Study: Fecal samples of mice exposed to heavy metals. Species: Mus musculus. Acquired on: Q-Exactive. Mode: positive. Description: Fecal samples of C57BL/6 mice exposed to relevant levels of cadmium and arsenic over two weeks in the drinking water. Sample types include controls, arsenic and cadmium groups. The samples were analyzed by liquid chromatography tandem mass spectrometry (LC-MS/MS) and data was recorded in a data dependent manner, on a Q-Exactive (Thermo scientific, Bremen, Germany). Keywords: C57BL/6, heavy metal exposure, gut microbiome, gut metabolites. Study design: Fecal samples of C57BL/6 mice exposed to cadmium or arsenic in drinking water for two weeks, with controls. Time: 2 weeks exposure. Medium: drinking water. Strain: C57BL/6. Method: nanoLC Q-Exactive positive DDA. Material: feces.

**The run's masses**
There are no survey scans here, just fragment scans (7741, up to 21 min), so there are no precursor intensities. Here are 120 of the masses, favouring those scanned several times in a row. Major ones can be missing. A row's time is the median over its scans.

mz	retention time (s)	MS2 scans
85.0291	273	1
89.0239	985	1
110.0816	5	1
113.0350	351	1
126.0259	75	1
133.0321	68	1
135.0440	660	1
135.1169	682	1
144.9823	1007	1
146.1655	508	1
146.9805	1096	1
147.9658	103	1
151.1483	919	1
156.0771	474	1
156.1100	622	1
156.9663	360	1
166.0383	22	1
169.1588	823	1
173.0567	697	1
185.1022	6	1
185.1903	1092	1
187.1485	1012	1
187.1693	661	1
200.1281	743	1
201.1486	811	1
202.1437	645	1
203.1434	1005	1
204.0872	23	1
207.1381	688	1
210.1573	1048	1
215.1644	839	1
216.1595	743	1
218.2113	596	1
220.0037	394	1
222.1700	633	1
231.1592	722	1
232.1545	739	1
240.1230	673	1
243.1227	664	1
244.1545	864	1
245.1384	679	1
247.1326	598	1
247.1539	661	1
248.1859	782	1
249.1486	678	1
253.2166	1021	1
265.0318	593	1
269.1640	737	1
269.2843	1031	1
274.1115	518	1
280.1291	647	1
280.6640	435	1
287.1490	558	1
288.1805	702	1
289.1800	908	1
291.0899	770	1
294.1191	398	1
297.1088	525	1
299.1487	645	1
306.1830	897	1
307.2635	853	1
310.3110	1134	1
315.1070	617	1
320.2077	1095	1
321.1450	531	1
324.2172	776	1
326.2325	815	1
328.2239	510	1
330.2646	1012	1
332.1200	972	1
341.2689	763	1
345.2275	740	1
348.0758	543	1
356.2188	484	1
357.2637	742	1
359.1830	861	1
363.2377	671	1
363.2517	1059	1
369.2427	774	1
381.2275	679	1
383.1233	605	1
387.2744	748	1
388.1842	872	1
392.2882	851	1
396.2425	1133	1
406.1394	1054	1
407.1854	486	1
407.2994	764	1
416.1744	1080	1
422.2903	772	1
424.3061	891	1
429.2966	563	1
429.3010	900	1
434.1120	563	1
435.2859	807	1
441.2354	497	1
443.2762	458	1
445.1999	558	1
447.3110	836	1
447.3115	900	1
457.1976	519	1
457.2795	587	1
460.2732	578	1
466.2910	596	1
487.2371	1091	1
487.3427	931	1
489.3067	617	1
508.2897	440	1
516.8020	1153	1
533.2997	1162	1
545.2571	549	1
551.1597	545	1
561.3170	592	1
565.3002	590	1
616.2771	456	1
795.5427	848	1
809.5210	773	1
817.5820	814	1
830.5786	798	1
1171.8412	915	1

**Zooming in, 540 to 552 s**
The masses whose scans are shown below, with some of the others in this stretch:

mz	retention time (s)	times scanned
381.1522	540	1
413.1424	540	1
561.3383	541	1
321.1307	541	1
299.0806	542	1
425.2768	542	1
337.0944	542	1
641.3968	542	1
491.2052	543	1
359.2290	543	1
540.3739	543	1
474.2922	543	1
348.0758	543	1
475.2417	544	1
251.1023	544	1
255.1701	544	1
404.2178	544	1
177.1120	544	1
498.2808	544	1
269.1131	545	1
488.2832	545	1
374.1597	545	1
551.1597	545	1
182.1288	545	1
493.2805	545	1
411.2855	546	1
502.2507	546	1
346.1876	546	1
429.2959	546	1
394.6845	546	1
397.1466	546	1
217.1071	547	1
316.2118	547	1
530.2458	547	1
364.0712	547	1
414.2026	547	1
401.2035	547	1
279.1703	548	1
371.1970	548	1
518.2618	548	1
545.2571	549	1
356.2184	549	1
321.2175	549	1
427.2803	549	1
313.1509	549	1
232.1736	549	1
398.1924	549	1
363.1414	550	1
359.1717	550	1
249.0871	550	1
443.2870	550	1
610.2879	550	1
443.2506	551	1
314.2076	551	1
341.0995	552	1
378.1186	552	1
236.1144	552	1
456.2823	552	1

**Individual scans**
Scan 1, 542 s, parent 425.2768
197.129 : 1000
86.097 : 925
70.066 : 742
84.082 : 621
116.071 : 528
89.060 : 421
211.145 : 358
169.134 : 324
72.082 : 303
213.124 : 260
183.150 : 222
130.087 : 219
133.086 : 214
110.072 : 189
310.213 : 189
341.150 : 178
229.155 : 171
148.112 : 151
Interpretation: Ion C21H37N4O5+, likely [M+H]+ of C21H36N4O5; structure open. Estimated probability 0.98.
Peaks: m/z 70.066 C4H8N+ | m/z 72.082 C4H10N+ | m/z 84.082 C5H10N+ | m/z 86.097 C5H12N+ | m/z 110.072 C5H8N3+ | m/z 116.071 C5H10NO2+ | m/z 130.087 C6H12NO2+ | m/z 148.112 C10H14N+ | m/z 169.134 C9H17N2O+ | m/z 183.150 C10H19N2O+ | m/z 197.129 C10H17N2O2+ | m/z 211.145 C11H19N2O2+ | m/z 213.124 C10H17N2O3+ | m/z 229.155 C11H21N2O3+ | m/z 310.213 C16H28N3O3+

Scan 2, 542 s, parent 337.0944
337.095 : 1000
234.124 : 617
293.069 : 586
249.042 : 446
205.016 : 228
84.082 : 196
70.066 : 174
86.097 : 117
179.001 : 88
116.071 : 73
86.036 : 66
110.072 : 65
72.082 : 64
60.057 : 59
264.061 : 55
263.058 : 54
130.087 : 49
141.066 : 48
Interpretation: By mass alone: 141.066 C6H9N2O2+, 116.071 C5H10NO2+, 86.097 C5H12N+, 84.082 C5H10N+, 72.082 C4H10N+, 70.066 C4H8N+. Possible markers: 86.097 (leucine or isoleucine immonium), 84.082 (lysine or pipecolate immonium), 70.066 (proline immonium). Formula: undetermined. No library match.

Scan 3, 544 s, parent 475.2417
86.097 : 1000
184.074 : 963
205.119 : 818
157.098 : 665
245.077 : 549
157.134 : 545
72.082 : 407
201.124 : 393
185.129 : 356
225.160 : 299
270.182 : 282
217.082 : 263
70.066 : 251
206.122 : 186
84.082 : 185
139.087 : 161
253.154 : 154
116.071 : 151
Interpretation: By mass alone: 116.071 C5H10NO2+, 86.097 C5H12N+, 84.082 C5H10N+, 72.082 C4H10N+, 70.066 C4H8N+. Possible markers: 84.082 (lysine or pipecolate immonium), 70.066 (proline immonium). Formula: undetermined. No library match.

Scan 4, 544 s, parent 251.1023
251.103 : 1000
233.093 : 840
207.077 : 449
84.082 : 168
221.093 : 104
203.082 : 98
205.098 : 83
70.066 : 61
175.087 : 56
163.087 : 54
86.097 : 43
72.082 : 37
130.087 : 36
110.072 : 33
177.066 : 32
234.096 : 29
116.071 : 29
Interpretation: Ion formula C12H15N2O4+; adduct and structure open. Estimated probability 0.96.
Peaks: m/z 70.066 C4H8N+ | m/z 72.082 C4H10N+ | m/z 84.082 C5H10N+ | m/z 130.087 C6H12NO2+ | m/z 163.087 C9H11N2O+ | m/z 175.087 C10H11N2O+ | m/z 203.082 C11H11N2O2+ | m/z 205.098 C11H13N2O2+ | m/z 207.077 C10H11N2O3+ | m/z 221.093 C11H13N2O3+ | m/z 233.093 C12H13N2O3+ | m/z 251.103 C12H15N2O4+ (precursor)

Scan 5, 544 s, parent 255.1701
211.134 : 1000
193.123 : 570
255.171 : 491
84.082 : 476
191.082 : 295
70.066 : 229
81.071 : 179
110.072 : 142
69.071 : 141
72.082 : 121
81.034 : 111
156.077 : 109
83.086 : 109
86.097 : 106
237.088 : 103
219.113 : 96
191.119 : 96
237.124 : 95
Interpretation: Tentative composition C13H23N2O3+. This scan alone may not settle the call. Estimated probability 0.85.
Peaks: m/z 69.071 C5H9+ | m/z 70.066 C4H8N+ | m/z 72.082 C4H10N+ | m/z 81.034 C5H5O+ | m/z 81.071 C6H9+ | m/z 83.086 C6H11+ | m/z 84.082 C5H10N+ | m/z 86.097 C5H12N+ | m/z 191.119 C11H15N2O+ | m/z 193.123 C12H17O2+ | m/z 211.134 C12H19O3+ | m/z 255.171 C13H23N2O3+ (precursor)

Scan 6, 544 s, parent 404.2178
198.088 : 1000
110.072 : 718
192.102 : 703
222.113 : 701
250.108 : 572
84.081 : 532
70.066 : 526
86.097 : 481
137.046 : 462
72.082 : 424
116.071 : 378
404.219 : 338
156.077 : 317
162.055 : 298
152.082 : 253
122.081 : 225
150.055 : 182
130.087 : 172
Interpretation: Tentative formulas, best first: C21H30N3O5+, score 0.63. The first would be C21H29N3O5 as [M+H]+. If C21H30N3O5+: fragments: 250.108 C13H16NO4+, 222.113 C12H16NO3+, 198.088 C8H12N3O3+, 192.102 C11H14NO2+, 162.055 C9H8NO2+, 156.077 C6H10N3O2+, 152.082 C7H10N3O+, 150.055 C8H8NO2+, 130.087 C6H12NO2+, 122.081 C4H12NO3+, 116.071 C5H10NO2+, 110.072 C5H8N3+, 86.097 C5H12N+, 84.081 C5H10N+, 72.082 C4H10N+, 70.066 C4H8N+. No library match.

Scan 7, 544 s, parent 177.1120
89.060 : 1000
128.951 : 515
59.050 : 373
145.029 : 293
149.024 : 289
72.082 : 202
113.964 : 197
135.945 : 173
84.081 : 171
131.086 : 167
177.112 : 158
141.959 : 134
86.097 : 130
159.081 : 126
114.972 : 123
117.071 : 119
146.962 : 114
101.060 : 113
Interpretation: Possibly a dimer of the ion at 89.060. By mass alone: 101.060 C5H9O2+, 89.060 C4H9O2+, 86.097 C5H12N+, 84.081 C5H10N+, 72.082 C4H10N+, 59.050 C3H7O+. Possible markers: 89.060 (polyethylene glycol unit), 84.081 (lysine or pipecolate immonium). Formula: undetermined. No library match.

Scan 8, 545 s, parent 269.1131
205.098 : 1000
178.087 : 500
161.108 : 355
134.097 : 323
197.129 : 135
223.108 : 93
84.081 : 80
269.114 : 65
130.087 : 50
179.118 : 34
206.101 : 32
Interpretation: Ion C12H17N2O5+, likely [M+H]+ of C12H16N2O5; structure open. Estimated probability 0.99.
Peaks: m/z 84.081 C5H10N+ | m/z 130.087 C6H12NO2+ | m/z 134.097 C9H12N+ | m/z 161.108 C10H13N2+ | m/z 178.087 C10H12NO2+ | m/z 197.129 C10H17N2O2+ | m/z 205.098 C11H13N2O2+ | m/z 223.108 C11H15N2O3+ | m/z 269.114 C12H17N2O5+ (precursor)
Candidates for C12H16N2O5 [M+H]+, with the chance of each: NC(CCCCn1c(C=O)ccc1C(=O)O)C(=O)O (in silico) (0.18) | other (0.82)

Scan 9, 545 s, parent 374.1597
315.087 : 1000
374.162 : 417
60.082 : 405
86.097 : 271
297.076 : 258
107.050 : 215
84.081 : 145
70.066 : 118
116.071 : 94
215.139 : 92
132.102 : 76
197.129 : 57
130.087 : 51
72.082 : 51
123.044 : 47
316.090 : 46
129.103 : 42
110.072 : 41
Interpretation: Ion formula C20H24NO6+; adduct and structure open. Estimated probability 0.92.
Peaks: m/z 60.082 C3H10N+ | m/z 70.066 C4H8N+ | m/z 72.082 C4H10N+ | m/z 84.081 C5H10N+ | m/z 86.097 C5H12N+ | m/z 107.050 C7H7O+ | m/z 116.071 C5H10NO2+ | m/z 123.044 C7H7O2+ | m/z 130.087 C6H12NO2+ | m/z 132.102 C6H14NO2+ | m/z 297.076 C17H13O5+ | m/z 315.087 C17H15O6+ | m/z 374.162 C20H24NO6+ (precursor)

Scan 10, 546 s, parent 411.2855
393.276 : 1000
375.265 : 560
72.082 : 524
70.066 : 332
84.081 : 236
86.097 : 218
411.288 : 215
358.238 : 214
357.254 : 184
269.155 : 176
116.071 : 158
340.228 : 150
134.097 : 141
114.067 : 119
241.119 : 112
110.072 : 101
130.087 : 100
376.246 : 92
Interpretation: Ion formula C22H39N2O5+; adduct and structure open. Estimated probability 0.96.
Peaks: m/z 70.066 C4H8N+ | m/z 72.082 C4H10N+ | m/z 84.081 C5H10N+ | m/z 86.097 C5H12N+ | m/z 116.071 C5H10NO2+ | m/z 130.087 C6H12NO2+ | m/z 134.097 C9H12N+ | m/z 241.119 C11H17N2O4+ | m/z 340.228 C22H30NO2+ | m/z 357.254 C22H33N2O2+ | m/z 358.238 C22H32NO3+ | m/z 375.265 C22H35N2O3+ | m/z 393.276 C22H37N2O4+ | m/z 411.288 C22H39N2O5+ (precursor)

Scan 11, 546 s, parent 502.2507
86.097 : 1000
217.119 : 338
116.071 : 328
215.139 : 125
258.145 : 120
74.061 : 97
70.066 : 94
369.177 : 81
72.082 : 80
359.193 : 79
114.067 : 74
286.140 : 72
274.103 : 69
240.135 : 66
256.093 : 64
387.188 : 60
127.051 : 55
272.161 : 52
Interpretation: Ion C21H36N5O9+, likely [M+H]+ of C21H35N5O9; structure open. Estimated probability 0.99.
Peaks: m/z 70.066 C4H8N+ | m/z 72.082 C4H10N+ | m/z 74.061 C3H8NO+ | m/z 86.097 C5H12N+ | m/z 114.067 C4H8N3O+ | m/z 116.071 C5H10NO2+ | m/z 127.051 C5H7N2O2+ | m/z 215.139 C10H19N2O3+ | m/z 217.119 C9H17N2O4+ | m/z 240.135 C11H18N3O3+ | m/z 256.093 C10H14N3O5+ | m/z 258.145 C11H20N3O4+ | m/z 272.161 C12H22N3O4+ | m/z 274.103 C10H16N3O6+ | m/z 286.140 C12H20N3O5+ | m/z 359.193 C15H27N4O6+ | m/z 369.177 C16H25N4O6+ | m/z 387.188 C16H27N4O7+

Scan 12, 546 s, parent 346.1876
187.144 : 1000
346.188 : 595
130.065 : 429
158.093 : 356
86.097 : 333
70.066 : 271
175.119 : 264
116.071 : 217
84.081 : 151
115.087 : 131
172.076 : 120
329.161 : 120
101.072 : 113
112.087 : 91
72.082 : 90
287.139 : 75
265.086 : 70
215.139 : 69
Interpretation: Ion C17H24N5O3+, likely [M+H]+ of C17H23N5O3; structure open. Estimated probability 0.83.
Peaks: m/z 70.066 C4H8N+ | m/z 72.082 C4H10N+ | m/z 84.081 C5H10N+ | m/z 86.097 C5H12N+ | m/z 101.072 C4H9N2O+ | m/z 112.087 C5H10N3+ | m/z 115.087 C5H11N2O+ | m/z 116.071 C5H10NO2+ | m/z 130.065 C9H8N+ | m/z 158.093 C6H12N3O2+ | m/z 172.076 C11H10NO+ | m/z 175.119 C6H15N4O2+ | m/z 187.144 C9H19N2O2+ | m/z 215.139 C10H19N2O3+ | m/z 287.139 C16H19N2O3+ | m/z 329.161 C17H21N4O3+ | m/z 346.188 C17H24N5O3+ (precursor)
Candidates for C17H23N5O3 [M+H]+, with the chance of each: N=C(N)NCCCC(NC(=O)CCc1c[nH]c2ccccc12)C(=O)O (in silico) (0.19) | other (0.81)

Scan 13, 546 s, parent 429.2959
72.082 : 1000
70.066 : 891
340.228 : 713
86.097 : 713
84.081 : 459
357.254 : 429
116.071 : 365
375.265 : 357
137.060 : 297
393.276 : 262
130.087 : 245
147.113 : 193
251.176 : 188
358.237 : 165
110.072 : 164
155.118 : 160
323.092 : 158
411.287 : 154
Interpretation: Ion C22H41N2O6+, likely [M+H]+ of C22H40N2O6; structure open. Estimated probability 0.91.
Peaks: m/z 70.066 C4H8N+ | m/z 72.082 C4H10N+ | m/z 84.081 C5H10N+ | m/z 86.097 C5H12N+ | m/z 116.071 C5H10NO2+ | m/z 130.087 C6H12NO2+ | m/z 137.060 C8H9O2+ | m/z 147.113 C6H15N2O2+ | m/z 155.118 C8H15N2O+ | m/z 251.176 C14H23N2O2+ | m/z 340.228 C22H30NO2+ | m/z 357.254 C22H33N2O2+ | m/z 375.265 C22H35N2O3+ | m/z 393.276 C22H37N2O4+ | m/z 411.287 C22H39N2O5+

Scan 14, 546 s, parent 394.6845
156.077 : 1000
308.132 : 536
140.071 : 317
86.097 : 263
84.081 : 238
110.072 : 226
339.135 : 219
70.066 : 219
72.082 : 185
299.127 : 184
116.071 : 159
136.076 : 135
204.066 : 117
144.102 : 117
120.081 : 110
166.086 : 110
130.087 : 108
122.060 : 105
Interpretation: By mass alone: 156.077 C6H10N3O2+, 120.081 C8H10N+, 116.071 C5H10NO2+, 86.097 C5H12N+, 84.081 C5H10N+, 72.082 C4H10N+, 70.066 C4H8N+. Possible markers: 84.081 (lysine or pipecolate immonium), 70.066 (proline immonium). Formula: undetermined. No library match.

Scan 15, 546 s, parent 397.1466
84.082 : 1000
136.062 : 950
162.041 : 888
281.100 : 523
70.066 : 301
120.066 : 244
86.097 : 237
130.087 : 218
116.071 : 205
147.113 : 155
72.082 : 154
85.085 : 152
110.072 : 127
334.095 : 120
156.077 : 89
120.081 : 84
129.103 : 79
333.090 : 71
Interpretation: Ion C15H21N6O7+, likely [M+H]+ of C15H20N6O7; structure open. Estimated probability 0.97. Likely class: Purine nucleosides.
Peaks: m/z 70.066 C4H8N+ | m/z 72.082 C4H10N+ | m/z 84.082 C5H10N+ | m/z 86.097 C5H12N+ | m/z 110.072 C5H8N3+ | m/z 116.071 C5H10NO2+ | m/z 120.066 C4H10NO3+ | m/z 120.081 C8H10N+ | m/z 129.103 C6H13N2O+ | m/z 130.087 C6H12NO2+ | m/z 136.062 C5H6N5+ | m/z 147.113 C6H15N2O2+ | m/z 156.077 C6H10N3O2+ | m/z 162.041 C6H4N5O+ | m/z 281.100 C10H13N6O4+
Candidates for C15H20N6O7 [M+H]+, with the chance of each: CC(O)C(NC(=O)Nc1ncnc2c1ncn2C1CC(O)C(CO)O1)C(=O)O (in silico) (0.22) | other (0.78)

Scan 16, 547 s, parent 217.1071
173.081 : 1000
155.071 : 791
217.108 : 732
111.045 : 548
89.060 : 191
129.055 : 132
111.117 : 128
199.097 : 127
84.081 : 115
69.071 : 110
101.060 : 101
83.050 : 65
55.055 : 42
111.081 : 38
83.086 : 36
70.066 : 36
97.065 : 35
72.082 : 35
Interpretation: Precursor ion composition C10H17O5+; no structure assigned.
Peaks: m/z 55.055 C4H7+ | m/z 69.071 C5H9+ | m/z 83.050 C5H7O+ | m/z 89.060 C4H9O2+ | m/z 101.060 C5H9O2+ | m/z 111.045 C6H7O2+ | m/z 111.117 C8H15+ | m/z 129.055 C6H9O3+ | m/z 155.071 C8H11O3+ | m/z 173.081 C8H13O4+ | m/z 199.097 C10H15O4+ | m/z 217.108 C10H17O5+ (precursor)

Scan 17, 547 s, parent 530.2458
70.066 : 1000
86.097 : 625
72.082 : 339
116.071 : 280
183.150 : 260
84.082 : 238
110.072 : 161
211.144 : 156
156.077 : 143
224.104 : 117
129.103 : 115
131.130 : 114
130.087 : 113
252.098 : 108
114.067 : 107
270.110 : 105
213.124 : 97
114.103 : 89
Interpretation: Ion C22H36N5O10+, likely [M+H]+ of C22H35N5O10; structure open. Estimated probability 0.94. Likely class: Polypeptides.
Peaks: m/z 70.066 C4H8N+ | m/z 72.082 C4H10N+ | m/z 84.082 C5H10N+ | m/z 86.097 C5H12N+ | m/z 110.072 C5H8N3+ | m/z 114.067 C4H8N3O+ | m/z 114.103 C5H12N3+ | m/z 116.071 C5H10NO2+ | m/z 129.103 C6H13N2O+ | m/z 130.087 C6H12NO2+ | m/z 131.130 C5H15N4+ | m/z 156.077 C6H10N3O2+ | m/z 183.150 C10H19N2O+ | m/z 211.144 C11H19N2O2+ | m/z 213.124 C10H17N2O3+ | m/z 224.104 C10H14N3O3+ | m/z 252.098 C11H14N3O4+ | m/z 270.110 C11H16N3O5+

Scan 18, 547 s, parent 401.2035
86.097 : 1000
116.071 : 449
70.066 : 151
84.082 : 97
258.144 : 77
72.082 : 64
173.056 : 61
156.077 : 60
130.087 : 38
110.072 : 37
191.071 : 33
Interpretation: Ion C17H29N4O7+, likely [M+H]+ of C17H28N4O7; structure open. Estimated probability 0.98.
Peaks: m/z 70.066 C4H8N+ | m/z 72.082 C4H10N+ | m/z 84.082 C5H10N+ | m/z 86.097 C5H12N+ | m/z 116.071 C5H10NO2+ | m/z 156.077 C6H10N3O2+ | m/z 173.056 C6H9N2O4+ | m/z 258.144 C11H20N3O4+

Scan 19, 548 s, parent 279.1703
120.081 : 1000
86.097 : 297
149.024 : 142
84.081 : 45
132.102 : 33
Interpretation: Ion C15H23N2O3+, likely [M+H]+ of C15H22N2O3; structure open. Estimated probability 0.94.
Peaks: m/z 84.081 C5H10N+ | m/z 86.097 C5H12N+ | m/z 120.081 C8H10N+ | m/z 149.024 C8H5O3+
Candidates for C15H22N2O3 [M+H]+, with the chance of each: H-Leu-Phe-OH, CC(C)CC(N)C(=O)NC(Cc1ccccc1)C(=O)O (0.12) | H-Phe-Leu-OH, CC(C)CC(NC(=O)C(N)Cc1ccccc1)C(=O)O (0.06) | H-Ile-Phe, CCC(C)C(N)C(=O)NC(Cc1ccccc1)C(=O)O (0.05) | Phenylalanylisoleucine, CCC(C)C(NC(=O)C(N)Cc1ccccc1)C(=O)O (0.03) | other (0.74)

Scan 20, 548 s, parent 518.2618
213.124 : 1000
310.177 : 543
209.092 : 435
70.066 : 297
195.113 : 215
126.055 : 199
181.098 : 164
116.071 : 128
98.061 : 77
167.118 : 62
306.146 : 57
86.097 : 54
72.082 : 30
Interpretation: Ion C25H36N5O7+, likely [M+H]+ of C25H35N5O7; structure open. Estimated probability 0.99.
Peaks: m/z 70.066 C4H8N+ | m/z 86.097 C5H12N+ | m/z 98.061 C5H8NO+ | m/z 116.071 C5H10NO2+ | m/z 126.055 C6H8NO2+ | m/z 167.118 C9H15N2O+ | m/z 181.098 C9H13N2O2+ | m/z 195.113 C10H15N2O2+ | m/z 209.092 C10H13N2O3+ | m/z 213.124 C10H17N2O3+ | m/z 306.146 C15H20N3O4+ | m/z 310.177 C15H24N3O4+

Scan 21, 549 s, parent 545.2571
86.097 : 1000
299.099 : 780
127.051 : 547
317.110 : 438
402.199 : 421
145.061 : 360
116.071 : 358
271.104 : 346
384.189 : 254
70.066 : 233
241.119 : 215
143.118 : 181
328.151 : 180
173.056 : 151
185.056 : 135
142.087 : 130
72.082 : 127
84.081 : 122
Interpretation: Ion C22H37N6O10+, likely [M+H]+ of C22H36N6O10; structure open. Estimated probability 0.97.
Peaks: m/z 70.066 C4H8N+ | m/z 72.082 C4H10N+ | m/z 84.081 C5H10N+ | m/z 86.097 C5H12N+ | m/z 116.071 C5H10NO2+ | m/z 127.051 C5H7N2O2+ | m/z 142.087 C7H12NO2+ | m/z 143.118 C7H15N2O+ | m/z 145.061 C5H9N2O3+ | m/z 173.056 C6H9N2O4+ | m/z 185.056 C7H9N2O4+ | m/z 241.119 C11H17N2O4+ | m/z 317.110 C11H17N4O7+ | m/z 328.151 C14H22N3O6+ | m/z 402.199 C16H28N5O7+

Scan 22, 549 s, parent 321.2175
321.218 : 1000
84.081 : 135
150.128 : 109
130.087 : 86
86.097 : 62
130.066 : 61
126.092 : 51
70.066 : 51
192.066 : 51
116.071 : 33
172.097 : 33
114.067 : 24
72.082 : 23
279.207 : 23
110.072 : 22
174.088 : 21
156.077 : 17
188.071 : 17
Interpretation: Best formula C18H28N2O3 as [M+H]+; not identified further.
Peaks: m/z 70.066 C4H8N+ | m/z 72.082 C4H10N+ | m/z 84.081 C5H10N+ | m/z 86.097 C5H12N+ | m/z 116.071 C5H10NO2+ | m/z 126.092 C7H12NO+ | m/z 130.066 C9H8N+ | m/z 130.087 C6H12NO2+ | m/z 150.128 C10H16N+ | m/z 172.097 C8H14NO3+ | m/z 192.066 C10H10NO3+ | m/z 279.207 C16H27N2O2+ | m/z 321.218 C18H29N2O3+ (precursor)

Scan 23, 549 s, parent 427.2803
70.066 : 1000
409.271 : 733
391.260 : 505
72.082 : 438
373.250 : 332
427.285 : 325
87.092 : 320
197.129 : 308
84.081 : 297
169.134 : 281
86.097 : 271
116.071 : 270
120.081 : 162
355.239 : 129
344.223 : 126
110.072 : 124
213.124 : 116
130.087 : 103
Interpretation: Tentative composition C22H39N2O6+. Estimated probability 0.56.
Peaks: m/z 70.066 C4H8N+ | m/z 72.082 C4H10N+ | m/z 84.081 C5H10N+ | m/z 86.097 C5H12N+ | m/z 87.092 C4H11N2+ | m/z 116.071 C5H10NO2+ | m/z 120.081 C8H10N+ | m/z 130.087 C6H12NO2+ | m/z 169.134 C9H17N2O+ | m/z 197.129 C10H17N2O2+ | m/z 213.124 C10H17N2O3+ | m/z 344.223 C21H30NO3+ | m/z 355.239 C22H31N2O2+ | m/z 373.250 C22H33N2O3+ | m/z 391.260 C22H35N2O4+ | m/z 409.271 C22H37N2O5+ | m/z 427.285 C22H39N2O6+ (precursor)

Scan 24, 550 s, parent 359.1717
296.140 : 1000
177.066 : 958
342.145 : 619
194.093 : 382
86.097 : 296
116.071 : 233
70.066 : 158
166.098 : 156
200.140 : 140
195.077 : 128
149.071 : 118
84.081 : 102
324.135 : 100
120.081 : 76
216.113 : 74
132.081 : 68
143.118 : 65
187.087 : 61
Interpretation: Appears at about the same time as scan 22, and together they fit one molecule, C18H28N2O3, as [M+H]+ there and [M+K]+ here. Without that clue: Tentative composition C18H23N4O4+. Estimated probability 0.63.
Peaks: m/z 70.066 C4H8N+ | m/z 84.081 C5H10N+ | m/z 86.097 C5H12N+ | m/z 116.071 C5H10NO2+ | m/z 120.081 C8H10N+ | m/z 132.081 C9H10N+ | m/z 143.118 C7H15N2O+ | m/z 149.071 C8H9N2O+ | m/z 166.098 C8H12N3O+ | m/z 177.066 C9H9N2O2+ | m/z 187.087 C11H11N2O+ | m/z 194.093 C9H12N3O2+ | m/z 195.077 C9H11N2O3+ | m/z 200.140 C9H18N3O2+ | m/z 216.113 C12H14N3O+ | m/z 296.140 C17H18N3O2+ | m/z 324.135 C18H18N3O3+ | m/z 342.145 C18H20N3O4+

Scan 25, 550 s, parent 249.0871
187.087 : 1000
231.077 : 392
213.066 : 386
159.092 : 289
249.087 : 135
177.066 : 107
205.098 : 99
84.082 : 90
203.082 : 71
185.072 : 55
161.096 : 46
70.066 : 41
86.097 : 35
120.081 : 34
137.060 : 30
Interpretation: Ion C12H13N2O4+, likely [M+H]+ of C12H12N2O4; structure open. Estimated probability 0.91.
Peaks: m/z 70.066 C4H8N+ | m/z 159.092 C10H11N2+ | m/z 177.066 C9H9N2O2+ | m/z 185.072 C11H9N2O+ | m/z 187.087 C11H11N2O+ | m/z 203.082 C11H11N2O2+ | m/z 205.098 C11H13N2O2+ | m/z 213.066 C12H9N2O2+ | m/z 231.077 C12H11N2O3+ | m/z 249.087 C12H13N2O4+ (precursor)

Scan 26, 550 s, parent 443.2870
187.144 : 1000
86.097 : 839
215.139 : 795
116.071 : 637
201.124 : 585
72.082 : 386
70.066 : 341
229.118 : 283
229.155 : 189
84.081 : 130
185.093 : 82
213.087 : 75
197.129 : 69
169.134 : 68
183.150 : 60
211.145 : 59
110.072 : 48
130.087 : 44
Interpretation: Ion C21H39N4O6+, likely [M+H]+ of C21H38N4O6; structure open. Estimated probability 0.95.
Peaks: m/z 70.066 C4H8N+ | m/z 72.082 C4H10N+ | m/z 84.081 C5H10N+ | m/z 86.097 C5H12N+ | m/z 110.072 C5H8N3+ | m/z 116.071 C5H10NO2+ | m/z 130.087 C6H12NO2+ | m/z 169.134 C9H17N2O+ | m/z 183.150 C10H19N2O+ | m/z 185.093 C8H13N2O3+ | m/z 187.144 C9H19N2O2+ | m/z 197.129 C10H17N2O2+ | m/z 201.124 C9H17N2O3+ | m/z 211.145 C11H19N2O2+ | m/z 213.087 C9H13N2O4+ | m/z 215.139 C10H19N2O3+ | m/z 229.118 C10H17N2O4+ | m/z 229.155 C11H21N2O3+
Candidates for C21H38N4O6 [M+H]+, with the chance of each: CCC(C)C(NC(=O)C(N)C(C)O)C(=O)NC(C(=O)N1CCCC1C(=O)O)C(C)CC (in silico) (0.07) | CCC(C)C(NC(=O)C(N)C(C)O)C(=O)NC(CC(C)C)C(=O)N1CCCC1C(=O)O (in silico) (0.04) | other (0.89)

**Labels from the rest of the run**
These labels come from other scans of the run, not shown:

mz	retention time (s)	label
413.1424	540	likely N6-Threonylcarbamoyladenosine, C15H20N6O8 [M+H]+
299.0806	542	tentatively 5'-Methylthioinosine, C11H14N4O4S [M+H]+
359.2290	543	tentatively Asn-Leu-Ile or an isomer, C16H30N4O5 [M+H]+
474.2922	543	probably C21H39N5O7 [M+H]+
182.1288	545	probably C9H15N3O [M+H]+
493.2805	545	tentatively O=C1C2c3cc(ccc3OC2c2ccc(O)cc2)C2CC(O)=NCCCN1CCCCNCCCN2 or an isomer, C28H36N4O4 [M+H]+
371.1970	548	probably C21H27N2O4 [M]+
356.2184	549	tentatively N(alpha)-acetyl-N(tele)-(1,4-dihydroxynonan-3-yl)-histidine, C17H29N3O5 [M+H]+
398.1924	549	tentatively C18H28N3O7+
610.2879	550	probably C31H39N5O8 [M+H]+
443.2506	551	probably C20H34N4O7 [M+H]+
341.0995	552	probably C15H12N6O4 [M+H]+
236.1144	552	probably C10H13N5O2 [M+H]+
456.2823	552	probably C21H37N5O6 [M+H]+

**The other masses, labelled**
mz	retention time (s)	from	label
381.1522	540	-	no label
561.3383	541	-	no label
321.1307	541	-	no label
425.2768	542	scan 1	probably C21H36N4O5 [M+H]+
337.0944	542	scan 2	no label
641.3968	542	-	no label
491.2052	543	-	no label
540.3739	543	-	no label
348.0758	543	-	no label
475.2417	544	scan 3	no label
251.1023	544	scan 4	C12H15N2O4+
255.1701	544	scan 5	tentatively C13H23N2O3+
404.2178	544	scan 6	no label
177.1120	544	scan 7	no label
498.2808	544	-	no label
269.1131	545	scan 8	probably C12H16N2O5 [M+H]+
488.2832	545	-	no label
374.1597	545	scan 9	C20H24NO6+
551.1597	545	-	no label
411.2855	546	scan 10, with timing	probably [M+H-H2O]+ of the molecule that gives 429.2959 (C22H40N2O6)
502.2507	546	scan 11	probably C21H35N5O9 [M+H]+
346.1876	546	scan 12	probably C17H23N5O3 [M+H]+
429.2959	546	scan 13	probably C22H40N2O6 [M+H]+
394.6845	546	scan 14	no label
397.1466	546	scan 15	probably C15H20N6O7 [M+H]+
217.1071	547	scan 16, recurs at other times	C10H17O5+ (perhaps background, or a peak's tail)
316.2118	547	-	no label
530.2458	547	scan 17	probably C22H35N5O10 [M+H]+
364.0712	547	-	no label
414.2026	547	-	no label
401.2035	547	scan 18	probably C17H28N4O7 [M+H]+
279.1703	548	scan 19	probably C15H22N2O3 [M+H]+
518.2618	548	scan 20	probably C25H35N5O7 [M+H]+
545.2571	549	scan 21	probably C22H36N6O10 [M+H]+
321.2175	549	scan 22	probably C18H28N2O3 [M+H]+
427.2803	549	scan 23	tentatively C22H39N2O6+
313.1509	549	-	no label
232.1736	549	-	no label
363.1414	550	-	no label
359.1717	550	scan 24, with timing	tentatively C18H23N4O4+, though it may just be [M+K]+ of the molecule that gives 321.2175 (C18H28N2O3)
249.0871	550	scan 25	probably C12H12N2O4 [M+H]+
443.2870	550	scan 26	probably C21H38N4O6 [M+H]+
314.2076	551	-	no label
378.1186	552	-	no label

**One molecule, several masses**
- At 546 s, 2 masses probably come from one molecule, C22H40N2O6: 429.2959 [M+H]+ and 411.2855 [M+H-H2O]+.